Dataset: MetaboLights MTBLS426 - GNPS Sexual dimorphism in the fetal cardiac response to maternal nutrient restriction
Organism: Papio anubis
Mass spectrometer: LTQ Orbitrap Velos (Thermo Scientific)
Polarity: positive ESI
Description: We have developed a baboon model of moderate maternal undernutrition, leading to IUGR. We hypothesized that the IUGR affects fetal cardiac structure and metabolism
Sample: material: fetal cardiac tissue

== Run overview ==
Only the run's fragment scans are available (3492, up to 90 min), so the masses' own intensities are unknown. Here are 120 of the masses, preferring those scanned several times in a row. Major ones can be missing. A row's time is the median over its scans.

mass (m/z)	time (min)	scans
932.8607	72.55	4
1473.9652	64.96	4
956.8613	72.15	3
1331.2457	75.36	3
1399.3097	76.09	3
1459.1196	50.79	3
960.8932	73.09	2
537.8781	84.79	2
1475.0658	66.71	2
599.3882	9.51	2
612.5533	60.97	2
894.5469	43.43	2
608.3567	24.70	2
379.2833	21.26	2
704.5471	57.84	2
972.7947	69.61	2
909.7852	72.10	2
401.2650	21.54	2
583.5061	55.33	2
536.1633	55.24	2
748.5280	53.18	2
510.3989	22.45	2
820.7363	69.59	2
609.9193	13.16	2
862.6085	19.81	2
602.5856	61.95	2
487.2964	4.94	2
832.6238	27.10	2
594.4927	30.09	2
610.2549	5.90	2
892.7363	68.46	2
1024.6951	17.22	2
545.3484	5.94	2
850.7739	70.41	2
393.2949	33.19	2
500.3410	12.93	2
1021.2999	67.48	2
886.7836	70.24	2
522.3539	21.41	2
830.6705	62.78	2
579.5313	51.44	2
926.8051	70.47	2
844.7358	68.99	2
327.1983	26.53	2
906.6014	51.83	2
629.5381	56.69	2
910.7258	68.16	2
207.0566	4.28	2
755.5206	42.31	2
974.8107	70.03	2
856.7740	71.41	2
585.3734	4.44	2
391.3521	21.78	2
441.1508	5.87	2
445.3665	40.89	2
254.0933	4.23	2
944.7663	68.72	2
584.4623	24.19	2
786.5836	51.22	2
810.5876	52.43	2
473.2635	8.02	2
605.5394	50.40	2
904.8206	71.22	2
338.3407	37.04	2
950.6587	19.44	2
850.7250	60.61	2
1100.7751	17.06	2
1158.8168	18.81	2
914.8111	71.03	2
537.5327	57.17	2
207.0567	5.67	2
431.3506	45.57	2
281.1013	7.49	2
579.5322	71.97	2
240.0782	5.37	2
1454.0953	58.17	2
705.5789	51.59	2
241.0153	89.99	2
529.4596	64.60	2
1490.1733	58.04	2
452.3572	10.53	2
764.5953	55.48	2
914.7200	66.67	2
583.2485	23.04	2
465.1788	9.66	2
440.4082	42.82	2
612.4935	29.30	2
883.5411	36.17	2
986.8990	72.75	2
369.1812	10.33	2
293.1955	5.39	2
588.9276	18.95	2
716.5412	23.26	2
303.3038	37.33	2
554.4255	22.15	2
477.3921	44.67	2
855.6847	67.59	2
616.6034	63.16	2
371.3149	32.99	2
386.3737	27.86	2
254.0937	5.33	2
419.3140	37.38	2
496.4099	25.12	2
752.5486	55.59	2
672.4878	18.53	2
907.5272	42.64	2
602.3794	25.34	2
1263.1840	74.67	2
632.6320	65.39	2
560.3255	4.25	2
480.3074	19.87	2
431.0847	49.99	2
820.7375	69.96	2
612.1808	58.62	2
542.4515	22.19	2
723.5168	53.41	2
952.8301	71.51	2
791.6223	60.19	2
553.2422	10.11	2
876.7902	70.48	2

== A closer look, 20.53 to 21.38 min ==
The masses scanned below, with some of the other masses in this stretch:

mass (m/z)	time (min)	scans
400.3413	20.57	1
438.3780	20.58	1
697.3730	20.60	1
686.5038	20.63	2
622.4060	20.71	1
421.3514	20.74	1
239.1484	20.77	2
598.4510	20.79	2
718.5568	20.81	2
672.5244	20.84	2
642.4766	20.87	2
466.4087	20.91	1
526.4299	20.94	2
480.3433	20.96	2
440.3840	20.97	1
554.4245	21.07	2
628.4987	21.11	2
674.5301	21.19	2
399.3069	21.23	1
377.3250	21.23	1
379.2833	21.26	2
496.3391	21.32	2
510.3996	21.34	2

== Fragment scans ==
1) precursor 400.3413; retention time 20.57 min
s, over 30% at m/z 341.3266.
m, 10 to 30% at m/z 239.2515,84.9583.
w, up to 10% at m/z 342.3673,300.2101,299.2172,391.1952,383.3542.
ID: Best ion formula, uncertain: C23H46NO4+. This scan alone may not settle the call.

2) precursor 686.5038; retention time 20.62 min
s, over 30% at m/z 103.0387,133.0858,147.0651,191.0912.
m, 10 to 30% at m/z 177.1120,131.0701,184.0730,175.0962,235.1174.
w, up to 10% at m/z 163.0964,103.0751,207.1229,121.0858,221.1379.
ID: Likely formula C34H68O12 ([M+NH4]+, ion C34H72NO12+). Class: Carboxylic acids and derivatives.
Assigned peaks:
103.0387 C4H7O3+
103.0751 C5H11O2+
121.0858 C5H13O3+
131.0701 C6H11O3+
133.0858 C6H13O3+
147.0651 C6H11O4+
163.0964 C7H15O4+
175.0962 C8H15O4+
177.1120 C8H17O4+
191.0912 C8H15O5+
207.1229 C9H19O5+
235.1174 C10H19O6+
Possible structures for C34H68O12 [M+NH4]+ (probability):
CCCCCCCCCCCCCCOCCOCCOCCOCCOCCOCCOCCOCCOCCOCC(=O)O 38%
CCCCCCCCCCOCCOCCOCCOCCOCCOCCOCCOCCOCCOCC(=O)OC(C)(C)C 12%
CCCCCCCCCCCCCCOC(=O)COCCOCCOCCOCCOCCOCCOCCOCCOCCO (in silico) 4%
other 46%

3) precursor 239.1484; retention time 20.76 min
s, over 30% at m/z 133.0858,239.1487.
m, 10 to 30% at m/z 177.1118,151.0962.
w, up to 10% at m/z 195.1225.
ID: [M+H]+ of C10H22O6: pentaethylene glycol, OCCOCCOCCOCCOCCO, or an isomer much like it.
Assigned peaks:
133.0858 C6H13O3+
151.0962 C6H15O4+ loss of C4H8O2
177.1118 C8H17O4+ loss of C2H6O2
195.1225 C8H19O5+ loss of C2H4O
239.1487 precursor
Possible structures for C10H22O6 [M+H]+ (probability):
pentaethylene glycol, OCCOCCOCCOCCOCCO 47%
other 53%

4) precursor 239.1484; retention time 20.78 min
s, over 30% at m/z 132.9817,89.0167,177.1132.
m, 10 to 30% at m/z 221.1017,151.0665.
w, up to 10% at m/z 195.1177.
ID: Composition C10H23O6+; not identified further. This scan alone may not settle the call. Some main peaks are unassigned, so the spectrum may be mixed.

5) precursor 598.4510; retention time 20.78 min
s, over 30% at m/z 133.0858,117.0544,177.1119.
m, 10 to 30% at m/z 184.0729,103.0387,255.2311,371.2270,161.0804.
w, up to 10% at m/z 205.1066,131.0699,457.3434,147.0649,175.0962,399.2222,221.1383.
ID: Best ion formula, uncertain: C30H64NO10+.
Assigned peaks:
103.0387 C4H7O3+
117.0544 C5H9O3+
131.0699 C6H11O3+
133.0858 C6H13O3+
147.0649 C6H11O4+
161.0804 C7H13O4+
177.1119 C8H17O4+
205.1066 C9H17O5+
255.2311 C16H31O2+
371.2270 C16H35O9+

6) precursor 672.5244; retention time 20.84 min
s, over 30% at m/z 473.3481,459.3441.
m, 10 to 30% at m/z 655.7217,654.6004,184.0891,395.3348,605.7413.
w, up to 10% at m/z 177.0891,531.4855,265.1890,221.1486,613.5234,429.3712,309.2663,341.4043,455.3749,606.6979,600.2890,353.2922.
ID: Composition C34H74NO11+; not identified further. This scan alone may not settle the call. Some main peaks are unassigned, so the spectrum may be mixed.

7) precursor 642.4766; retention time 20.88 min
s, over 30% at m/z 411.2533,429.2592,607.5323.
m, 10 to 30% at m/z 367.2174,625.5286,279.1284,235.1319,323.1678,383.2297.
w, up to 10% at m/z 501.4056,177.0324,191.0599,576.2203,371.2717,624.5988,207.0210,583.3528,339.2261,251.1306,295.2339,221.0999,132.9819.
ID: Composition C32H68NO11+; not identified further. This scan alone may not settle the call. Some main peaks are unassigned, so the spectrum may be mixed.

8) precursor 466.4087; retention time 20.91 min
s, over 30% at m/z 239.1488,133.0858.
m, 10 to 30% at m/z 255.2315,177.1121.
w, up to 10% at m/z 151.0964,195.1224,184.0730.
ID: Tentatively CCCCCCCCCCCCCCCOCCOCCOCCOCCOCCO or a related isomer (C25H52O6, [M+NH4]+).
Assigned peaks:
151.0964 C6H15O4+
195.1224 C8H19O5+
239.1488 C10H23O6+
255.2315 C16H31O2+

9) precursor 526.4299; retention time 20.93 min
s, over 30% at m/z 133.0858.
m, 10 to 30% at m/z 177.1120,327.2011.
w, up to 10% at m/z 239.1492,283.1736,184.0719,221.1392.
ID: Likely formula C27H56O8 ([M+NH4]+, ion C27H60NO8+). Class: Organooxygen compounds.
Assigned peaks:
239.1492 C10H23O6+
283.1736 C12H27O7+
327.2011 C14H31O8+
Possible structures for C27H56O8 [M+NH4]+ (probability):
CCCCCCCCCCCCCOCCOCCOCCOCCOCCOCCOCCO 17%
CCCCCCCCCCCC(C)OCCOCCOCCOCCOCCOCCOCCO (in silico) 9%
other 74%

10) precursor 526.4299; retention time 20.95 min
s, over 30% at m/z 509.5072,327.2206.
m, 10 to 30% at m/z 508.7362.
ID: Composition C27H60NO8+; not identified further. This scan alone may not settle the call. Some main peaks are unassigned, so the spectrum may be mixed.

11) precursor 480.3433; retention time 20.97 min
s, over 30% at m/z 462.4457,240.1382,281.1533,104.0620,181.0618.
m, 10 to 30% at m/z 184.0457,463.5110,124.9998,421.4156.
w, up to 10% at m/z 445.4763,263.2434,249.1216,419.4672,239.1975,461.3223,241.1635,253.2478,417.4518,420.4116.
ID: Composition C24H51NO6P+; not identified further. This scan alone may not settle the call.

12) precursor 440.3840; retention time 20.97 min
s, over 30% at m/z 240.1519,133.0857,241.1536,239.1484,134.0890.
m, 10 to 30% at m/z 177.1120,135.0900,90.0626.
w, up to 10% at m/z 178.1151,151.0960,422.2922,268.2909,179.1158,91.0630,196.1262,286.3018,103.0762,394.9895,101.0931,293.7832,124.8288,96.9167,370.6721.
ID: Ranked ion formulas (unconfirmed): C25H50N3O3+, score 0.09.

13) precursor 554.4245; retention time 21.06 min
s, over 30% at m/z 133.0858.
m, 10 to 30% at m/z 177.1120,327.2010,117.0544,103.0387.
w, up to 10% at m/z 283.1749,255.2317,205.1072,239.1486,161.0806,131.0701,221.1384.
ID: Ranked ion formulas (unconfirmed): C28H60NO9+, score 0.61. Top candidate: [M+NH4]+ of C28H56O9. Under C28H60NO9+: fragment formulas: 327.2010 C14H31O8+, 283.1749 C12H27O7+, 255.2317 C16H31O2+, 239.1486 C10H23O6+, 205.1072 C9H17O5+, 177.1120 C8H17O4+, 161.0806 C7H13O4+, 133.0858 C6H13O3+, 117.0544 C5H9O3+, 103.0387 C4H7O3+.

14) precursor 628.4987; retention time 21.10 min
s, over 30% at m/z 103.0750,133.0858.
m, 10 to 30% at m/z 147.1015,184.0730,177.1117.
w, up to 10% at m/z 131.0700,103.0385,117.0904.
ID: Best ion formula, uncertain: C32H70NO10+.
Assigned peaks:
103.0385 C4H7O3+
103.0750 C5H11O2+
131.0700 C6H11O3+
133.0858 C6H13O3+
147.1015 C7H15O3+
177.1117 C8H17O4+
Possible structures for C32H66O10 [M+NH4]+ (probability):
CCCCCCCCCCCCCCOCCOCCOCCOCCOCCOCCOCCOCCOCCO 29%
CCCCCCCOCCOCCOCCOCCOCCOCCOCCOCCOCCOCCCCCCC 5%
CCCCCCCCOCCOCCOCCOCCOCCOCCOCCOCCOCCOCCCCCC 4%
CCCCCCCCCCCOCC(C)OCC(C)OCC(C)OCCOCCOCCOCCOCCOCCO 4%
CCCCCCCCCCCCOCC(C)OCC(C)OCCOCCOCCOCCOCCOCCOCCO 4%
other 54%

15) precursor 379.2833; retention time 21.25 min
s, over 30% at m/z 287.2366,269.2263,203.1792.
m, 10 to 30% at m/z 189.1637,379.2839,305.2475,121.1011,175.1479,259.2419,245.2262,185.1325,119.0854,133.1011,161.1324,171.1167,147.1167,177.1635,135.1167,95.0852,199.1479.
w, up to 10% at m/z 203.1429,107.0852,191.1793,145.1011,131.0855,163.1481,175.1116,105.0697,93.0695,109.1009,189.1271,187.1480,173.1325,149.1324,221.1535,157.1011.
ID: Likely formula C23H38O4 ([M+H]+, ion C23H39O4+). Class: Glycerolipids.
Assigned peaks:
93.0695 C7H9+
95.0852 C7H11+
105.0697 C8H9+
107.0852 C8H11+
109.1009 C8H13+
119.0854 C9H11+
121.1011 C9H13+
131.0855 C10H11+
133.1011 C10H13+
135.1167 C10H15+
145.1011 C11H13+
147.1167 C11H15+
149.1324 C11H17+
157.1011 C12H13+
161.1324 C12H17+
163.1481 C12H19+
171.1167 C13H15+
173.1325 C13H17+
175.1116 C12H15O+
175.1479 C13H19+
177.1635 C13H21+
185.1325 C14H17+
187.1480 C14H19+
189.1271 C13H17O+
189.1637 C14H21+
191.1793 C14H23+
199.1479 C15H19+
203.1429 C14H19O+
203.1792 C15H23+
221.1535 C14H21O2+
245.2262 C18H29+
259.2419 C19H31+
269.2263 C20H29+
287.2366 C20H31O+ loss of C3H8O3
305.2475 C20H33O2+ loss of C3H6O2
379.2839 precursor

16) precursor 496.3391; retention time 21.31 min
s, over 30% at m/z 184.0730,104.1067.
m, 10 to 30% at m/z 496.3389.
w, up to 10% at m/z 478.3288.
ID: Lipid: LPC 16:0 (C24H50NO7P, [M+H]+). Branching and the place of the chain on the backbone are not determined.
Assigned peaks:
104.1067 C5H14NO+
184.0730 C5H15NO4P+
478.3288 C24H49NO6P+ loss of H2O
496.3389 precursor

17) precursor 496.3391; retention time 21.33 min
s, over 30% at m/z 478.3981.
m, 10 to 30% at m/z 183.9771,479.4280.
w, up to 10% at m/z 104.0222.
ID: Composition C24H51NO7P+; not identified further. This scan alone may not settle the call. Some main peaks are unassigned, so the spectrum may be mixed.

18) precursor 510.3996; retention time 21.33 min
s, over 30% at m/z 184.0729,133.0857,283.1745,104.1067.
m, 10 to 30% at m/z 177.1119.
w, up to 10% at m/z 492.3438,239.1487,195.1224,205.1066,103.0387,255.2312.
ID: By mass alone: 104.1067 C5H14NO+, 103.0387 C4H7O3+.

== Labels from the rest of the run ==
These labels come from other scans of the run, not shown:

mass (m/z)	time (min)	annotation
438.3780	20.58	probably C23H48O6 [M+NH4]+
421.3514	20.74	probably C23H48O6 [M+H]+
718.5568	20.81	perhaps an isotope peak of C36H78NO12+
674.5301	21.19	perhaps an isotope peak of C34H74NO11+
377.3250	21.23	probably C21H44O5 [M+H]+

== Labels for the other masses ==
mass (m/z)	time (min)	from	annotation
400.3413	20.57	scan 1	tentatively C23H46NO4+
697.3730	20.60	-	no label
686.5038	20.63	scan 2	probably C34H68O12 [M+NH4]+, in a PEG-type series, so probably a contaminant
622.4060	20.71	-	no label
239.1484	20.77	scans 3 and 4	pentaethylene glycol or an isomer, C10H22O6 [M+H]+, usually a lab contaminant
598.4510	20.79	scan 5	tentatively C30H64NO10+, in a PEG-type series, so probably a contaminant
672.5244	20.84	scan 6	probably C34H74NO11+ (the spectrum may be mixed), in a PEG-type series, so probably a contaminant
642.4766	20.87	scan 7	probably C32H68NO11+ (the spectrum may be mixed), in a PEG-type series, so probably a contaminant
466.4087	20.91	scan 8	tentatively CCCCCCCCCCCCCCCOCCOCCOCCOCCOCCO or an isomer, C25H52O6 [M+NH4]+, usually a lab contaminant
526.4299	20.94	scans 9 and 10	probably C27H56O8 [M+NH4]+
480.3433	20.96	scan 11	probably C24H51NO6P+
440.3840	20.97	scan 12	no label
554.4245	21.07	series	likely a PEG-type polymer or detergent, in a series with steps of C2H4O
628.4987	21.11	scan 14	tentatively C32H70NO10+, in a PEG-type series, so probably a contaminant
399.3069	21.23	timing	probably [M+Na]+ of the molecule that gives 377.3250 (C21H44O5)
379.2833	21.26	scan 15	probably C23H38O4 [M+H]+
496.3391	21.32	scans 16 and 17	LPC 16:0, C24H50NO7P [M+H]+
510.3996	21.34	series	likely a PEG-type polymer or detergent, in a series with steps of C2H4O

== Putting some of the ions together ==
- At 21.23 min, 2 masses probably come from one molecule, C21H44O5: 377.3250 [M+H]+ and 399.3069 [M+Na]+.